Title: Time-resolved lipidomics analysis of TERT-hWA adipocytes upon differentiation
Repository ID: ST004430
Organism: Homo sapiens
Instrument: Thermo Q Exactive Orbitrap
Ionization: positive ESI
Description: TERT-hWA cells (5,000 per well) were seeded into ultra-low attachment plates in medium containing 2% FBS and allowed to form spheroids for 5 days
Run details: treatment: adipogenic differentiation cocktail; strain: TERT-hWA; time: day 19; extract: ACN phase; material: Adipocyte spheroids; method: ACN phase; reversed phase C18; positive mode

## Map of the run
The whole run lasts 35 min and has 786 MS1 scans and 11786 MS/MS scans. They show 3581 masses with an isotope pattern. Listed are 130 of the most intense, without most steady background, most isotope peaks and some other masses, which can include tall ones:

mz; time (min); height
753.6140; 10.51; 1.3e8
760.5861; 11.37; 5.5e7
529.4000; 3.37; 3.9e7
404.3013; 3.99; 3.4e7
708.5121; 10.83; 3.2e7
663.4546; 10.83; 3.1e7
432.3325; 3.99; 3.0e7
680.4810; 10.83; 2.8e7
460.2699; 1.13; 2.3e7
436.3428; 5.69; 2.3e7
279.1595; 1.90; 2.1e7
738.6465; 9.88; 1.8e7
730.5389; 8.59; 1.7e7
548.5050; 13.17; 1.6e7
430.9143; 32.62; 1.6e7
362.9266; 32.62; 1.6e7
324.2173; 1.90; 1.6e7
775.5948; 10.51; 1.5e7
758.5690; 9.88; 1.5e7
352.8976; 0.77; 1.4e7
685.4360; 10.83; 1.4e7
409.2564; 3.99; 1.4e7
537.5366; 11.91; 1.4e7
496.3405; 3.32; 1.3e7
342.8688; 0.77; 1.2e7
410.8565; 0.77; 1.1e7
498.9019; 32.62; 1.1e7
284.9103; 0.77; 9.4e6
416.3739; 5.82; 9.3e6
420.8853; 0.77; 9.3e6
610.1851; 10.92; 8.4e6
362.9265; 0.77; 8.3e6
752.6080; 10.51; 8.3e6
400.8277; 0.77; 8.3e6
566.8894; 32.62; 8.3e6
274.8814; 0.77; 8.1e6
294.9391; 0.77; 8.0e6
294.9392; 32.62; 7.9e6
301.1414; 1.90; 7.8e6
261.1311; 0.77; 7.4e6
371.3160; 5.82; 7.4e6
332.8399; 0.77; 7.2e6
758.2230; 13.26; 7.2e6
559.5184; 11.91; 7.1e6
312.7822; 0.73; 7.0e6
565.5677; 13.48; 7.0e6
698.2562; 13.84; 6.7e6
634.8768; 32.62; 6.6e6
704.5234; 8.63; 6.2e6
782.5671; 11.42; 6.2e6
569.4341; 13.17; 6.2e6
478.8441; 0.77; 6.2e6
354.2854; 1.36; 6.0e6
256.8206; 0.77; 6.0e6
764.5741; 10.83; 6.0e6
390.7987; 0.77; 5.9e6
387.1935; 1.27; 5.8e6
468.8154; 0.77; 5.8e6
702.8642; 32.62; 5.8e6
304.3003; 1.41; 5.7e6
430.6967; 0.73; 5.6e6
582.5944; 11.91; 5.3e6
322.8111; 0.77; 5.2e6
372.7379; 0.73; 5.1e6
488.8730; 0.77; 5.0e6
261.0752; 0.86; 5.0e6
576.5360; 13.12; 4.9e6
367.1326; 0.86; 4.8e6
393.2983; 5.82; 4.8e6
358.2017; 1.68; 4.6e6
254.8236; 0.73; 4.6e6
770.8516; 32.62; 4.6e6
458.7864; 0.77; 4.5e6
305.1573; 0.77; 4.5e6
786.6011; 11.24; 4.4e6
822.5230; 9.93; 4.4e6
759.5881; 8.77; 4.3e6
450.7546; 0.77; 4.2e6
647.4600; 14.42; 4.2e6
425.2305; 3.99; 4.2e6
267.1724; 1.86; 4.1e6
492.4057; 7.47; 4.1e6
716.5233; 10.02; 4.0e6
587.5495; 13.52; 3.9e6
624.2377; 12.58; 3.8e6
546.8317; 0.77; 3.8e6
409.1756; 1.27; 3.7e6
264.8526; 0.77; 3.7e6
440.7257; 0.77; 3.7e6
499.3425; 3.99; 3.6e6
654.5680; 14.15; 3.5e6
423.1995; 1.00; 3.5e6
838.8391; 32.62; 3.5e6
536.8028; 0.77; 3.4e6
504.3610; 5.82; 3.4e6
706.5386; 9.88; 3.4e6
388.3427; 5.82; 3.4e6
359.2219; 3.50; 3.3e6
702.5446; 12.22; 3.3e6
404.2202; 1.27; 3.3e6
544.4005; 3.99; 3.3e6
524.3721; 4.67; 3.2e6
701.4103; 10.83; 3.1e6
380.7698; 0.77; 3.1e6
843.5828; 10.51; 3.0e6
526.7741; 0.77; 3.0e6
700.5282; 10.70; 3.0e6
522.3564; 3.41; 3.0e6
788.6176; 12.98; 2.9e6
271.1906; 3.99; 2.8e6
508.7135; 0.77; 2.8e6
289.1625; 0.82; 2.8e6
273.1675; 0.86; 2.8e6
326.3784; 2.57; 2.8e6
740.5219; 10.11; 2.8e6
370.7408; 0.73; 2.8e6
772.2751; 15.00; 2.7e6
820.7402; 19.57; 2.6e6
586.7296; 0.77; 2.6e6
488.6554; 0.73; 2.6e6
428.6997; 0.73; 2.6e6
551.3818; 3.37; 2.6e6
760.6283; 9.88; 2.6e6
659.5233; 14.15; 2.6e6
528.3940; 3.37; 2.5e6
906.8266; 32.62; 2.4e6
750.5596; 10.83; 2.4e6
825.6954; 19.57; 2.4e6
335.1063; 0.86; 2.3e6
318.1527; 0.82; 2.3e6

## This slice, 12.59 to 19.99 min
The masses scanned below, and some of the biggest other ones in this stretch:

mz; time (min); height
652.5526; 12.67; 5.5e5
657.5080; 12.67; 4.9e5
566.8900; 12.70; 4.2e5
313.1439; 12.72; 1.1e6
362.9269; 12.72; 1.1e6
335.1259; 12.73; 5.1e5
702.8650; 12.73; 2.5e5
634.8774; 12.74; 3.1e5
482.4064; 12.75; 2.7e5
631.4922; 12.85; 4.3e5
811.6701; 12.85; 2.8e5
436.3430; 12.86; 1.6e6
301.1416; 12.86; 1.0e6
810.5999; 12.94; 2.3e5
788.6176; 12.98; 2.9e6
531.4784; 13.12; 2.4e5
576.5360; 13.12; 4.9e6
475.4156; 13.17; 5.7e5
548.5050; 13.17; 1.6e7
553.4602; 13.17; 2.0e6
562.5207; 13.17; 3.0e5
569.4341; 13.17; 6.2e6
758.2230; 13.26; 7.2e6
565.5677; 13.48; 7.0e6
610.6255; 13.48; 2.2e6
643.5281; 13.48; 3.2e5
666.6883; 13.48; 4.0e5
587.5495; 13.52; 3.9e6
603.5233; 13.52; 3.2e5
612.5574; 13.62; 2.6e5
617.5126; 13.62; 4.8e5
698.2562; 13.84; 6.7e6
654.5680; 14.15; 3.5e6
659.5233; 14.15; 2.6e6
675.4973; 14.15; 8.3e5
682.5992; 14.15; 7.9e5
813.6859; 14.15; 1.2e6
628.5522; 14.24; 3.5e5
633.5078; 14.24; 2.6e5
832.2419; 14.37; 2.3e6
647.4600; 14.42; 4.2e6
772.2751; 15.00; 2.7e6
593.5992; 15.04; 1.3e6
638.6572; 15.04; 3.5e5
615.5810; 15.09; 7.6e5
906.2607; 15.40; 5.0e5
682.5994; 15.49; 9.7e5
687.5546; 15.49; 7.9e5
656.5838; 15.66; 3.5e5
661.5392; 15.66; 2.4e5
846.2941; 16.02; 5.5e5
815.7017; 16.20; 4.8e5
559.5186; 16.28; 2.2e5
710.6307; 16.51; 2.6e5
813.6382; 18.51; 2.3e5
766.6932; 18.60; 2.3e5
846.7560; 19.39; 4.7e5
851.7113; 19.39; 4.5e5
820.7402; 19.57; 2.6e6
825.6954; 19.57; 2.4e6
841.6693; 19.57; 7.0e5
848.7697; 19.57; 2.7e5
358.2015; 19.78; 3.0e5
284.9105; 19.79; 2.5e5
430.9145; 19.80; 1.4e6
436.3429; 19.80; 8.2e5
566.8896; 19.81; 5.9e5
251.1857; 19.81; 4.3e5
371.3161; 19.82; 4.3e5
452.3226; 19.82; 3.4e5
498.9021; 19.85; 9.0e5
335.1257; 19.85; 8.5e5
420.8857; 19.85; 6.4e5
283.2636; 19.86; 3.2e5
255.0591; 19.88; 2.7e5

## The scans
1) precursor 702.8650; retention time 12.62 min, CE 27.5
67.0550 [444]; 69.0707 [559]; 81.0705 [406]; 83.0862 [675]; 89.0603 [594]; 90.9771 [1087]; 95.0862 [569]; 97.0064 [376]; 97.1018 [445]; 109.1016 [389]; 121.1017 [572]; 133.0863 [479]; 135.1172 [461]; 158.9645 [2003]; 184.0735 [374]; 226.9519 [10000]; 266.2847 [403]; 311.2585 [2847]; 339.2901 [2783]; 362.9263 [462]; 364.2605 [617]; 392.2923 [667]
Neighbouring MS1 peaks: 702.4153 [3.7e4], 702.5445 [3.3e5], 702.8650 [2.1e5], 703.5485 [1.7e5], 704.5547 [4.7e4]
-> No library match. Formula: undetermined. Small ions: 121.1017 C9H13+, 95.0862 C7H11+, 89.0603 C4H9O2+, 83.0862 C6H11+. The spectrum may be mixed.

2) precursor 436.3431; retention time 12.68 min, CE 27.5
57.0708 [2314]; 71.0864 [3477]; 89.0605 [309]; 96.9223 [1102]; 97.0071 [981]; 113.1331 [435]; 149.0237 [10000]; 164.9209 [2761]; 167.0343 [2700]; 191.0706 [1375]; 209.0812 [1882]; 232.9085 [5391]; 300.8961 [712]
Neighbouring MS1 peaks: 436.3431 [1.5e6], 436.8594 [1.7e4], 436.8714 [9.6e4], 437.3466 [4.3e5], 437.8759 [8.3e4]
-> Tentatively Diisononyl phthalate, CC(C)CCCCCCOC(=O)c1ccccc1C(=O)OCCCCCCC(C)C or a related isomer (C26H42O4, [M+NH4]+).
Possible structures for C26H42O4 [M+NH4]+ (probability):
- 0.27 Diisononyl phthalate, CC(C)CCCCCCOC(=O)c1ccccc1C(=O)OCCCCCCC(C)C
- 0.03 3-O-pentadecyl 1-O-propyl benzene-1,3-dicarboxylate, CCCCCCCCCCCCCCCOC(=O)c1cccc(C(=O)OCCC)c1
- 0.03 Dinonyl phthalate, CCCCCCCCCOC(=O)c1ccccc1C(=O)OCCCCCCCCC
- 0.03 Octyl decyl phthalate, CCCCCCCCCCOC(=O)c1ccccc1C(=O)OCCCCCCCC
- 0.64 something else
Peak formulas, by exact mass:
- 57.0708 C4H9+
- 71.0864 C5H11+
- 113.1331 C8H17+
- 149.0237 C8H5O3+
- 167.0343 C8H7O4+
- 191.0706 C11H11O3+
- 209.0812 C11H13O4+

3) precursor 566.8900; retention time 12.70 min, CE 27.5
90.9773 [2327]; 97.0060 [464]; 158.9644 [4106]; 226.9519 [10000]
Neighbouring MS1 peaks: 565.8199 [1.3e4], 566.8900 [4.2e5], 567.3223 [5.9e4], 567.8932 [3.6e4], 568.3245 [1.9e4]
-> Likely salt cluster ion.

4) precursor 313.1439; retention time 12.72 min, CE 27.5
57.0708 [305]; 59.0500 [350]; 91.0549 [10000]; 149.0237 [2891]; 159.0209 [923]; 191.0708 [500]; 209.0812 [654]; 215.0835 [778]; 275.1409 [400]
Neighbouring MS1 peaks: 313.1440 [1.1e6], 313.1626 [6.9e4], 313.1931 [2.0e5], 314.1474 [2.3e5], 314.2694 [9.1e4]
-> Likely Benzyl butyl phthalate, CCCCOC(=O)c1ccccc1C(=O)OCc1ccccc1 or a close isomer (C19H20O4, [M+H]+).
Peak formulas, by exact mass:
- 91.0549 C7H7+
- 149.0237 C8H5O3+
- 191.0708 C11H11O3+
- 209.0812 C11H13O4+

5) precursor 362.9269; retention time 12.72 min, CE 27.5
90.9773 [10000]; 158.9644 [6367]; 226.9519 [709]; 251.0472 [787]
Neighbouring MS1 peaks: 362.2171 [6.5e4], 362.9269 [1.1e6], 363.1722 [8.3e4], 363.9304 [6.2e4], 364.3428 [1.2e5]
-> Likely salt cluster ion.

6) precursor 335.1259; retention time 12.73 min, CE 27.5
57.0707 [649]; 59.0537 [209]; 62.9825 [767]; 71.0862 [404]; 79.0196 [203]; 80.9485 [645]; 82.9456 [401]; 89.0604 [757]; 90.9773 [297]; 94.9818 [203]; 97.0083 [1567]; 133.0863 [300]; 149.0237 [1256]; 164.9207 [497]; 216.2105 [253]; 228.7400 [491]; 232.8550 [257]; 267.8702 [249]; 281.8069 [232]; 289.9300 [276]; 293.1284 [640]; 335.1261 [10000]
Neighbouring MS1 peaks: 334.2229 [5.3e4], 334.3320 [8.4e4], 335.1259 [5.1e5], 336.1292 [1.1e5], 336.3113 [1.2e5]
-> Ion formula C19H20NaO4+; adduct and structure open. Another ion of the same compound would help confirm this.

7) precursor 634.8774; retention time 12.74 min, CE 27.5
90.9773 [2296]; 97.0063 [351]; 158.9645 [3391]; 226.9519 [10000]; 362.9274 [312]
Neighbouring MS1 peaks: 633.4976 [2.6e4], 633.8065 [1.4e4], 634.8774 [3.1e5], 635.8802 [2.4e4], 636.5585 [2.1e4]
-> Likely salt cluster ion.

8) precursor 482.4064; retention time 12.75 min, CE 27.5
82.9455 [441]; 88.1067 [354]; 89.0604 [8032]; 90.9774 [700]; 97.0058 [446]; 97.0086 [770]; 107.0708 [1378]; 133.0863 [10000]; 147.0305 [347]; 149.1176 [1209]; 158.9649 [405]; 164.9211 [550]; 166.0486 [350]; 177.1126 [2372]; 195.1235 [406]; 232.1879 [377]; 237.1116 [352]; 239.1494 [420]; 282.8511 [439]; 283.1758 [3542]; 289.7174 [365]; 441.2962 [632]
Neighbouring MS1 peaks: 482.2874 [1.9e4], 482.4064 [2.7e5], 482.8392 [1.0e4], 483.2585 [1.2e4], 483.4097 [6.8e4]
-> Ion C25H56NO7+, likely [M+NH4]+ of C25H52O7; structure open. Likely class: Organooxygen compounds.
Possible structures for C25H52O7 [M+NH4]+ (probability):
- 0.27 CCCCCCCCCCCCCOCCOCCOCCOCCOCCOCCO
- 0.08 CCCCCCCCCCCC(C)OCCOCCOCCOCCOCCOCCO (in silico)
- 0.65 something else
Peak formulas, by exact mass:
- 107.0708 C4H11O3+
- 149.1176 C7H17O3+
- 195.1235 C8H19O5+
- 239.1494 C10H23O6+
- 283.1758 C12H27O7+

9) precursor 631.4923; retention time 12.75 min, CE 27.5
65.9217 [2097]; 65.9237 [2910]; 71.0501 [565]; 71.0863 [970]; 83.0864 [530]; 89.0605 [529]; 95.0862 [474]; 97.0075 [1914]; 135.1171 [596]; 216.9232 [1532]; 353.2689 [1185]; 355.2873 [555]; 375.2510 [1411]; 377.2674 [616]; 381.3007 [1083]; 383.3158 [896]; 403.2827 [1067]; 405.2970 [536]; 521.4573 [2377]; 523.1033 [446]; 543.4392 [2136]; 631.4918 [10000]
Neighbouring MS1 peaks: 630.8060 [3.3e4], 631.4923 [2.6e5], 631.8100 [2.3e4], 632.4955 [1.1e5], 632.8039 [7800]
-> Ion formula C37H68NaO6+; adduct and structure open. A better scan would help confirm this.
Peak formulas, by exact mass:
- 71.0501 C4H7O+
- 71.0863 C5H11+
- 83.0864 C6H11+
- 95.0862 C7H11+
- 135.1171 C10H15+
- 353.2689 C21H37O4+
- 375.2510 C21H36NaO4+
- 377.2674 C21H38NaO4+
- 381.3007 C23H41O4+
- 383.3158 C23H43O4+
- 403.2827 C23H40NaO4+
- 521.4573 C33H61O4+
- 543.4392 C33H60NaO4+ loss of C4H8O2
- 631.4918 precursor

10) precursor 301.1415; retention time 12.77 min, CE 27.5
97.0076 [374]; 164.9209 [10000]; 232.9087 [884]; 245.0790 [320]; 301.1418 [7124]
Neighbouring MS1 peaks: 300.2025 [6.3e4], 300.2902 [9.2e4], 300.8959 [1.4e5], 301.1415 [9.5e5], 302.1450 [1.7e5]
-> Ion formula C16H22NaO4+; adduct and structure open. Another ion of the same compound would help confirm this. Much of the strong signal is not assigned to this ion.

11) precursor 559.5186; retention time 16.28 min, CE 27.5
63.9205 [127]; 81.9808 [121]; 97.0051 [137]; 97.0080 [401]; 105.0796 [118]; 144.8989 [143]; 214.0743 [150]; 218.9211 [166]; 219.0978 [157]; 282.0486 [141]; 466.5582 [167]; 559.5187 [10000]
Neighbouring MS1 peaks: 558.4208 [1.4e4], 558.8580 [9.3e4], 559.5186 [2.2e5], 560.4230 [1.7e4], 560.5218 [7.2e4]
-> Ion formula C34H68N2NaO2+; adduct and structure open. Another ion of the same compound would help confirm this.

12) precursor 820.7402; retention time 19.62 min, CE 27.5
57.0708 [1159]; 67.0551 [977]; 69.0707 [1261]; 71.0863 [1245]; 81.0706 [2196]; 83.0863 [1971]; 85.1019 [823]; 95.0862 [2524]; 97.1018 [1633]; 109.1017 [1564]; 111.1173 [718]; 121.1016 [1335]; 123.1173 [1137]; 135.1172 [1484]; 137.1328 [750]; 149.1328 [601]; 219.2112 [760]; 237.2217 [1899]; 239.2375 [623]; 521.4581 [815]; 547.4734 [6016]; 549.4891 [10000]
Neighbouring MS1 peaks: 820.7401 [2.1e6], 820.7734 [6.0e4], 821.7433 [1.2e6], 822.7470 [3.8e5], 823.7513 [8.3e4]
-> [M+NH4]+ of TG 48:2, C51H94O6 (rule-based lipid annotation). Only the total of carbons and double bonds is known.
Peak formulas, by exact mass:
- 57.0708 C4H9+
- 67.0551 C5H7+
- 69.0707 C5H9+
- 71.0863 C5H11+
- 81.0706 C6H9+
- 83.0863 C6H11+
- 85.1019 C6H13+
- 95.0862 C7H11+
- 97.1018 C7H13+
- 109.1017 C8H13+
- 111.1173 C8H15+
- 121.1016 C9H13+
- 123.1173 C9H15+
- 135.1172 C10H15+
- 137.1328 C10H17+
- 149.1328 C11H17+
- 219.2112 C16H27+
- 237.2217 C16H29O+
- 239.2375 C16H31O+
- 521.4581 C33H61O4+
- 547.4734 C35H63O4+
- 549.4891 C35H65O4+

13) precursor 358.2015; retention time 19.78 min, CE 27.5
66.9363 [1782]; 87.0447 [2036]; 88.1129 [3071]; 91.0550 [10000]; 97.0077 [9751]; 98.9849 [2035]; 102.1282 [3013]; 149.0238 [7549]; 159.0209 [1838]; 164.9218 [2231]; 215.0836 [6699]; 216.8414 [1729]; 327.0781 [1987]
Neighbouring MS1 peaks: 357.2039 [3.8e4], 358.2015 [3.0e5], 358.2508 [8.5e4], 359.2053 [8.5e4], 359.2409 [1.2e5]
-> Best ion formula, uncertain: C21H28NO4+. A better scan would help confirm this.

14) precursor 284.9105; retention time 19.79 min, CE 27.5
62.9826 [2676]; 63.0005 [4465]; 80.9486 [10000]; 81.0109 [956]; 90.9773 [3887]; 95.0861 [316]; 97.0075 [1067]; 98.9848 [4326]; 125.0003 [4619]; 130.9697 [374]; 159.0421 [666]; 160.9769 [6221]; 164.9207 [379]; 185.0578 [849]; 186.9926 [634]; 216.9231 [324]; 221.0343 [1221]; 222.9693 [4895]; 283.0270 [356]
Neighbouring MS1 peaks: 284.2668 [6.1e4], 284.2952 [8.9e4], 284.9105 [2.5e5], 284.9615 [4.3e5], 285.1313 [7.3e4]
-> Likely inorganic or metal-containing ion. A better scan would help confirm this. The spectrum may be mixed.

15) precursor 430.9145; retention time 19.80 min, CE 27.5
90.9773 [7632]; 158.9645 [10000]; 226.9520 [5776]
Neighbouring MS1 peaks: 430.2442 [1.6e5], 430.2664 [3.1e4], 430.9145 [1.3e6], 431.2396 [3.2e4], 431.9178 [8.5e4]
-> Likely salt cluster ion.

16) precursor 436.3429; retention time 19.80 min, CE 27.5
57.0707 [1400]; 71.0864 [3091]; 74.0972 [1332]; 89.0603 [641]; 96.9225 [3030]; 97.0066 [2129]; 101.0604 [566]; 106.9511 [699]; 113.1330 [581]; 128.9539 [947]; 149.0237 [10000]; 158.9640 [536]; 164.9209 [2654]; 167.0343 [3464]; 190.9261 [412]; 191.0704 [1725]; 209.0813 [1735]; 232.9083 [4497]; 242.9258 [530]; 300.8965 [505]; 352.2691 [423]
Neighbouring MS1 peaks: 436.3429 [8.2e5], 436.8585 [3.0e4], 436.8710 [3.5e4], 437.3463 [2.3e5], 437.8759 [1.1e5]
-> Tentatively Diisononyl phthalate, CC(C)CCCCCCOC(=O)c1ccccc1C(=O)OCCCCCCC(C)C or a related isomer (C26H42O4, [M+NH4]+).
Possible structures for C26H42O4 [M+NH4]+ (probability):
- 0.26 Diisononyl phthalate, CC(C)CCCCCCOC(=O)c1ccccc1C(=O)OCCCCCCC(C)C
- 0.03 3-O-pentadecyl 1-O-propyl benzene-1,3-dicarboxylate, CCCCCCCCCCCCCCCOC(=O)c1cccc(C(=O)OCCC)c1
- 0.03 Dinonyl phthalate, CCCCCCCCCOC(=O)c1ccccc1C(=O)OCCCCCCCCC
- 0.03 Octyl decyl phthalate, CCCCCCCCCCOC(=O)c1ccccc1C(=O)OCCCCCCCC
- 0.65 something else
Peak formulas, by exact mass:
- 57.0707 C4H9+
- 71.0864 C5H11+
- 101.0604 C5H9O2+
- 113.1330 C8H17+
- 149.0237 C8H5O3+
- 167.0343 C8H7O4+
- 191.0704 C11H11O3+
- 209.0813 C11H13O4+

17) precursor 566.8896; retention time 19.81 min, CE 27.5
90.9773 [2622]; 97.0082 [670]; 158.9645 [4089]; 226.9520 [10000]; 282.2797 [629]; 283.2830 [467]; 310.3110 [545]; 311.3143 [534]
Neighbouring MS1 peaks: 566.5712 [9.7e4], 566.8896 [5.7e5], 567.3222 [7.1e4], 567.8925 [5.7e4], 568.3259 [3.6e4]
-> Likely salt cluster ion.

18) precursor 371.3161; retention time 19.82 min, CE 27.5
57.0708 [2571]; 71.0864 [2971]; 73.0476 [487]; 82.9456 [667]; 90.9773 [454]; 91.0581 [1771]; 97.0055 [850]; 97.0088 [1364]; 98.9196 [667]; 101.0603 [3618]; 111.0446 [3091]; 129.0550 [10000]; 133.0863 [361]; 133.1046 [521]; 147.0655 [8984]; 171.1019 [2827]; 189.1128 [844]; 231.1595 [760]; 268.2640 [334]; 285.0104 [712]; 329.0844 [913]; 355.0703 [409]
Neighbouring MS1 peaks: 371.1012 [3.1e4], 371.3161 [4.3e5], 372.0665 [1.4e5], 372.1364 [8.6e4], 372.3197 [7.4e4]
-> Likely Di(2-ethylhexyl) adipate, CCCCC(CC)COC(=O)CCCCC(=O)OCC(CC)CCCC (C22H42O4, [M+H]+).
Possible structures for C22H42O4 [M+H]+ (probability):
- 0.86 Di(2-ethylhexyl) adipate, CCCCC(CC)COC(=O)CCCCC(=O)OCC(CC)CCCC
- 0.14 something else
Peak formulas, by exact mass:
- 57.0708 C4H9+
- 71.0864 C5H11+
- 101.0603 C5H9O2+
- 111.0446 C6H7O2+
- 129.0550 C6H9O3+
- 147.0655 C6H11O4+
- 171.1019 C9H15O3+
- 189.1128 C9H17O4+
- 231.1595 C12H23O4+

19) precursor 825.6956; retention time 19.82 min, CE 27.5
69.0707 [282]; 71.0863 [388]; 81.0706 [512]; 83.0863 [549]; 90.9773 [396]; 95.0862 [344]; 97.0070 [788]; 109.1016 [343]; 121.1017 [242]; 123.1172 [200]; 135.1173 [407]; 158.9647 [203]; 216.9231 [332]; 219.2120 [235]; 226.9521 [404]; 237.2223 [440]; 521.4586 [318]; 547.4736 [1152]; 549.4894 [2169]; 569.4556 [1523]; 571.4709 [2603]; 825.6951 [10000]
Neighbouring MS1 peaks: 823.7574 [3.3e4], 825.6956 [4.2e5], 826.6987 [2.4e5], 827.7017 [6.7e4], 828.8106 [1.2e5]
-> Comes out with scan 12, and together they fit one molecule, C51H94O6, as [M+NH4]+ there and [M+Na]+ here. The ion is then C51H94NaO6+.
Peak formulas, by exact mass:
- 69.0707 C5H9+
- 71.0863 C5H11+
- 81.0706 C6H9+
- 83.0863 C6H11+
- 95.0862 C7H11+
- 109.1016 C8H13+
- 121.1017 C9H13+
- 123.1172 C9H15+
- 135.1173 C10H15+
- 219.2120 C16H27+
- 237.2223 C16H29O+
- 521.4586 C33H61O4+
- 547.4736 C35H63O4+
- 549.4894 C35H65O4+
- 569.4556 C35H62NaO4+
- 571.4709 C35H64NaO4+
- 825.6951 precursor

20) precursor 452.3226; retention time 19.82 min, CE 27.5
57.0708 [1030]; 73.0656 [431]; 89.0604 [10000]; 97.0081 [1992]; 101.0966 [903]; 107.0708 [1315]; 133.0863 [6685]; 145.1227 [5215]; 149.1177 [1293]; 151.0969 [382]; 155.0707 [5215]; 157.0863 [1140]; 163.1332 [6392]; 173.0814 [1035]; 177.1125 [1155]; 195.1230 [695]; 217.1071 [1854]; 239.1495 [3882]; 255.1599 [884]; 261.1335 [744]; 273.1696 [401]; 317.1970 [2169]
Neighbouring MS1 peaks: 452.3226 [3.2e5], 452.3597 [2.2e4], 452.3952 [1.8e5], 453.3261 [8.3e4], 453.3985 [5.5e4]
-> Likely Bis[2-(2-butoxyethoxy)ethyl] hexandioate, CCCCOCCOCCOC(=O)CCCCC(=O)OCCOCCOCCCC (C22H42O8, [M+NH4]+).
Possible structures for C22H42O8 [M+NH4]+ (probability):
- 0.72 Bis[2-(2-butoxyethoxy)ethyl] hexandioate, CCCCOCCOCCOC(=O)CCCCC(=O)OCCOCCOCCCC
- 0.28 something else
Peak formulas, by exact mass:
- 57.0708 C4H9+
- 73.0656 C4H9O+
- 89.0604 C4H9O2+
- 101.0966 C6H13O+
- 107.0708 C4H11O3+
- 133.0863 C6H13O3+
- 145.1227 C8H17O2+
- 149.1177 C7H17O3+
- 155.0707 C8H11O3+
- 157.0863 C8H13O3+
- 163.1332 C8H19O3+
- 173.0814 C8H13O4+
- 177.1125 C8H17O4+
- 195.1230 C8H19O5+
- 217.1071 C10H17O5+
- 239.1495 C10H23O6+

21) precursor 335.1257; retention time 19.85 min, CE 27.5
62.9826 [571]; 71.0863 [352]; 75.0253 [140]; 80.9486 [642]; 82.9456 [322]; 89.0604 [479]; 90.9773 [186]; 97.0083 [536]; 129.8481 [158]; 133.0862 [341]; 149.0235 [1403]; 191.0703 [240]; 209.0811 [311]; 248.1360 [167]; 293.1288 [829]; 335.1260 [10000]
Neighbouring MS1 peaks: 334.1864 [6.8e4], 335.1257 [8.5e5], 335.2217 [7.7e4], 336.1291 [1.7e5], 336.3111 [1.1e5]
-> Ion formula C19H20NaO4+; adduct and structure open. Another ion of the same compound would help confirm this.

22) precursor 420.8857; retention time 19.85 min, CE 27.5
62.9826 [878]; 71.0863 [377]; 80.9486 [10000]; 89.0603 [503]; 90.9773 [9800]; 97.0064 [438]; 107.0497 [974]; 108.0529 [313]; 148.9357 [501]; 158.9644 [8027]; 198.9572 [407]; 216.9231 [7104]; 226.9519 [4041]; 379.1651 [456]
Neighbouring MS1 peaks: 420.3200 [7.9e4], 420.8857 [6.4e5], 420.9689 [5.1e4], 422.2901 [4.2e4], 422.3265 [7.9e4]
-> Likely inorganic or metal-containing ion.

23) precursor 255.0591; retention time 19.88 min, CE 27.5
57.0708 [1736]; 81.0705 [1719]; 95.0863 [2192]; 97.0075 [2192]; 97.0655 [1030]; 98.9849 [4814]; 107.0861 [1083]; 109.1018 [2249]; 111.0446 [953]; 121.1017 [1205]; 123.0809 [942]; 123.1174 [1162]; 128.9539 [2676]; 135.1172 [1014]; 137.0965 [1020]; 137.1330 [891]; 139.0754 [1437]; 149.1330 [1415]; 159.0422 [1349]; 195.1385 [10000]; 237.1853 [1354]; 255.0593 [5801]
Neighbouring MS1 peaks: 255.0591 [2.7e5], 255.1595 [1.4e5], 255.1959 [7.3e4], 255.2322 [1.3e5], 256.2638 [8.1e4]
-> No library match. Formula: undetermined. The spectrum may be mixed.

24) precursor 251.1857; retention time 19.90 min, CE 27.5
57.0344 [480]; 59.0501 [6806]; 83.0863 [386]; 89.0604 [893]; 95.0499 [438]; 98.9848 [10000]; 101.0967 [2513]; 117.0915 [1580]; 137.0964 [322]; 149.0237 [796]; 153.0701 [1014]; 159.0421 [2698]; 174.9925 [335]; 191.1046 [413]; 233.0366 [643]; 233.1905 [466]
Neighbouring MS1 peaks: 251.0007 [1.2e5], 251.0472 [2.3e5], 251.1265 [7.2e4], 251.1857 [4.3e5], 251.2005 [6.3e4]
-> Ion C12H27O5+, likely [M+H]+ of C12H26O5; structure open. The spectrum may be mixed.

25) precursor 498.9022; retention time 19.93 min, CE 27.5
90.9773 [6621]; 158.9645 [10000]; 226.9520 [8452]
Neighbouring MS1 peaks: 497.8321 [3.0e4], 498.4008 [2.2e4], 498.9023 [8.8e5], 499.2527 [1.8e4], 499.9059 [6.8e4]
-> Likely salt cluster ion.

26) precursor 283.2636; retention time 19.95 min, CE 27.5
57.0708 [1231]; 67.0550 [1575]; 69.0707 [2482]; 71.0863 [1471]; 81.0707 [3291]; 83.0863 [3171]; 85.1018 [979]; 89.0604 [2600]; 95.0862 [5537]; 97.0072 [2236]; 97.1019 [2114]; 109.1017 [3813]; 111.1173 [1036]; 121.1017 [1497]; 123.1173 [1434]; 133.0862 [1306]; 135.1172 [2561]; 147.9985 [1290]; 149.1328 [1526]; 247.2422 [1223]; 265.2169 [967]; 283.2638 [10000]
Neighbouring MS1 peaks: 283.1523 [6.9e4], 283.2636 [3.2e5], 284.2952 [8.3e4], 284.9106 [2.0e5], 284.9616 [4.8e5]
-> Ion C18H35O2+, likely [M+H]+ of C18H34O2; structure open.
Peak formulas, by exact mass:
- 57.0708 C4H9+
- 67.0550 C5H7+
- 69.0707 C5H9+
- 71.0863 C5H11+
- 81.0707 C6H9+
- 83.0863 C6H11+
- 85.1018 C6H13+
- 95.0862 C7H11+
- 97.1019 C7H13+
- 109.1017 C8H13+
- 111.1173 C8H15+
- 121.1017 C9H13+
- 123.1173 C9H15+
- 135.1172 C10H15+
- 149.1328 C11H17+
- 247.2422 C18H31+ loss of 2 H2O
- 283.2638 precursor

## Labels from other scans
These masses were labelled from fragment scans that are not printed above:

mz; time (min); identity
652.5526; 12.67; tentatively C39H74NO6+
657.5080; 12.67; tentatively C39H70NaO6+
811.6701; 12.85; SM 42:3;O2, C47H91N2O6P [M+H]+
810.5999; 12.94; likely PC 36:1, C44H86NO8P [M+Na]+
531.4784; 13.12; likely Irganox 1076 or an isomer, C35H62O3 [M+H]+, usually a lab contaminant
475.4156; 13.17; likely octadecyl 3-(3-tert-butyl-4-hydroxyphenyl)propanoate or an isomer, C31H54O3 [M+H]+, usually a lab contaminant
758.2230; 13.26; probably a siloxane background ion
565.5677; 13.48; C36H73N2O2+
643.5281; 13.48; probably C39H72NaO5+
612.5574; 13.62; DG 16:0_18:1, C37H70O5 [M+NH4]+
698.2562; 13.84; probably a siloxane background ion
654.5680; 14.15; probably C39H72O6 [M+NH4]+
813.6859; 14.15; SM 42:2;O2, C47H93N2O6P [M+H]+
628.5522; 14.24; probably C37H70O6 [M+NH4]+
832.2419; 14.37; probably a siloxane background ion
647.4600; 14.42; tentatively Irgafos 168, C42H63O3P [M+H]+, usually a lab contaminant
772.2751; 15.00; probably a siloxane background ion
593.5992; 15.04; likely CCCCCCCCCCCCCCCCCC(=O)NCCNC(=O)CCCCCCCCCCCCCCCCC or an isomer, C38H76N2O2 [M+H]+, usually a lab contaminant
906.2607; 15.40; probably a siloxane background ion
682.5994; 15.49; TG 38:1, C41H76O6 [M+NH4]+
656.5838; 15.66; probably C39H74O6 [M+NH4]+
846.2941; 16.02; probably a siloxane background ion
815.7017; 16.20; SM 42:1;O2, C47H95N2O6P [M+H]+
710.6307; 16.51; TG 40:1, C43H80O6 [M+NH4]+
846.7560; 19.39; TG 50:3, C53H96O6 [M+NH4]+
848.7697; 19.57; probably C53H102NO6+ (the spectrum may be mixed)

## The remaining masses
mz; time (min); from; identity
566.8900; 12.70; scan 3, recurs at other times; probably a salt cluster ion (perhaps background, or a peak's tail)
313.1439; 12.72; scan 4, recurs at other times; likely Benzyl butyl phthalate or an isomer, C19H20O4 [M+H]+, usually a lab contaminant (perhaps background, or a peak's tail)
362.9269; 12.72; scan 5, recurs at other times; probably a salt cluster ion (perhaps background, or a peak's tail)
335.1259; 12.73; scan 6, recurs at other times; probably C19H20NaO4+ (perhaps background, or a peak's tail)
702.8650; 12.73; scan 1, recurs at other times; no label (perhaps background, or a peak's tail)
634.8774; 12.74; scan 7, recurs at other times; probably a salt cluster ion (perhaps background, or a peak's tail)
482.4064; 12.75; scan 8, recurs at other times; probably C25H52O7 [M+NH4]+ (perhaps background, or a peak's tail)
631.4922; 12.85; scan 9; probably C37H68NaO6+
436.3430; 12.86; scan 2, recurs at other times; tentatively Diisononyl phthalate or an isomer, C26H42O4 [M+NH4]+, usually a lab contaminant (perhaps background, or a peak's tail)
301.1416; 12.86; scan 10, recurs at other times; probably C16H22NaO4+ (the spectrum may be mixed) (perhaps background, or a peak's tail)
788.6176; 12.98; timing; probably [M+H]+ of the molecule that gives 810.5999 (likely PC 36:1)
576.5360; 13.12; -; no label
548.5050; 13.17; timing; probably [M+NH4]+ of the molecule that gives 531.4784 (likely Irganox 1076 or an isomer), usually a lab contaminant
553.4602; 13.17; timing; probably [M+Na]+ of the molecule that gives 531.4784 (likely Irganox 1076 or an isomer), usually a lab contaminant
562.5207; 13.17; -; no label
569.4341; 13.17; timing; probably [M+K]+ of the molecule that gives 531.4784 (likely Irganox 1076 or an isomer), usually a lab contaminant
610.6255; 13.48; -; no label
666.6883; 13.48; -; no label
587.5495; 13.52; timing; probably [M+Na]+ of the molecule that gives 565.5677 (C36H72N2O2)
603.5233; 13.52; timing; probably [M+K]+ of the molecule that gives 565.5677 (C36H72N2O2)
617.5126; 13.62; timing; probably [M+Na]+ of the molecule that gives 612.5574 (DG 16:0_18:1)
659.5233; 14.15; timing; probably [M+Na]+ of the molecule that gives 654.5680 (C39H72O6)
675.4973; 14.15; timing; probably [M+K]+ of the molecule that gives 654.5680 (C39H72O6)
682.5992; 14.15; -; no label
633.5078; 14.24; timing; probably [M+Na]+ of the molecule that gives 628.5522 (C37H70O6)
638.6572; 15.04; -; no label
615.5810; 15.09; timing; probably [M+Na]+ of the molecule that gives 593.5992 (C38H76N2O2), usually a lab contaminant
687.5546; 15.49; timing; probably [M+Na]+ of the molecule that gives 682.5994 (TG 38:1)
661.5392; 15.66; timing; probably [M+Na]+ of the molecule that gives 656.5838 (C39H74O6)
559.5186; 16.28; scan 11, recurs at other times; probably C34H68N2NaO2+ (perhaps background, or a peak's tail)
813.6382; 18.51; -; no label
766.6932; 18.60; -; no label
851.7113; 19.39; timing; probably [M+Na]+ of the molecule that gives 846.7560 (TG 50:3)
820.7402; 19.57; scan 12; TG 48:2, C51H94O6 [M+NH4]+
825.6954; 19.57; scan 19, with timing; probably [M+Na]+ of the molecule that gives 820.7402 (TG 48:2)
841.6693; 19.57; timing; probably [M+K]+ of the molecule that gives 820.7402 (TG 48:2)
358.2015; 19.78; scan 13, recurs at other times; tentatively C21H28NO4+ (perhaps background, or a peak's tail)
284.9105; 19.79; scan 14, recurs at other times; probably an inorganic or metal-containing ion (perhaps background, or a peak's tail)
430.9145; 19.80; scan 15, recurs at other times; probably a salt cluster ion (perhaps background, or a peak's tail)
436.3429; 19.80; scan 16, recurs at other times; tentatively Diisononyl phthalate or an isomer, C26H42O4 [M+NH4]+, usually a lab contaminant (perhaps background, or a peak's tail)
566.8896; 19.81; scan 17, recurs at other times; probably a salt cluster ion (perhaps background, or a peak's tail)
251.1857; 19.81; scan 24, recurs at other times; probably C12H26O5 [M+H]+ (the spectrum may be mixed) (perhaps background, or a peak's tail)
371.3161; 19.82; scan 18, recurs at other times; likely Di(2-ethylhexyl) adipate, C22H42O4 [M+H]+, usually a lab contaminant (perhaps background, or a peak's tail)
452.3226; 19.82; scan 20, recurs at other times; likely Bis[2-(2-butoxyethoxy)ethyl] hexandioate, C22H42O8 [M+NH4]+, usually a lab contaminant (perhaps background, or a peak's tail)
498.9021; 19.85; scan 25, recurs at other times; probably a salt cluster ion (perhaps background, or a peak's tail)
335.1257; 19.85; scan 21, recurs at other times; probably C19H20NaO4+ (perhaps background, or a peak's tail)
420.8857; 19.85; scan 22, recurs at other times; probably an inorganic or metal-containing ion (perhaps background, or a peak's tail)
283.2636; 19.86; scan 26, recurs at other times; probably C18H34O2 [M+H]+ (perhaps background, or a peak's tail)
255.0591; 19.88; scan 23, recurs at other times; no label (perhaps background, or a peak's tail)

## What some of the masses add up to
- At 12.94 min, 2 masses probably come from one molecule, likely PC 36:1 (C44H86NO8P): 810.5999 [M+Na]+ and 788.6176 [M+H]+.
- At 13.12 min, 4 masses probably come from one molecule, likely Irganox 1076 or an isomer (C35H62O3), usually a lab contaminant: 531.4784 [M+H]+, 553.4602 [M+Na]+, 548.5050 [M+NH4]+ and 569.4341 [M+K]+.
- At 13.48 min, 3 masses probably come from one molecule, C36H72N2O2: 565.5677 [M+H]+, 587.5495 [M+Na]+ and 603.5233 [M+K]+.
- At 13.62 min, 2 masses probably come from one molecule, DG 16:0_18:1 (C37H70O5): 612.5574 [M+NH4]+ and 617.5126 [M+Na]+.
- At 14.15 min, 3 masses probably come from one molecule, C39H72O6: 654.5680 [M+NH4]+, 659.5233 [M+Na]+ and 675.4973 [M+K]+.
- At 14.24 min, 2 masses probably come from one molecule, C37H70O6: 628.5522 [M+NH4]+ and 633.5078 [M+Na]+.
- At 15.04 min, 2 masses probably come from one molecule, likely CCCCCCCCCCCCCCCCCC(=O)NCCNC(=O)CCCCCCCCCCCCCCCCC or an isomer (C38H76N2O2), usually a lab contaminant: 593.5992 [M+H]+ and 615.5810 [M+Na]+.
- At 15.49 min, 2 masses probably come from one molecule, TG 38:1 (C41H76O6): 682.5994 [M+NH4]+ and 687.5546 [M+Na]+.
- At 15.66 min, 2 masses probably come from one molecule, C39H74O6: 656.5838 [M+NH4]+ and 661.5392 [M+Na]+.
- At 19.39 min, 2 masses probably come from one molecule, TG 50:3 (C53H96O6): 846.7560 [M+NH4]+ and 851.7113 [M+Na]+.
- At 19.57 min, 3 masses probably come from one molecule, TG 48:2 (C51H94O6): 820.7402 [M+NH4]+, 825.6954 [M+Na]+ and 841.6693 [M+K]+.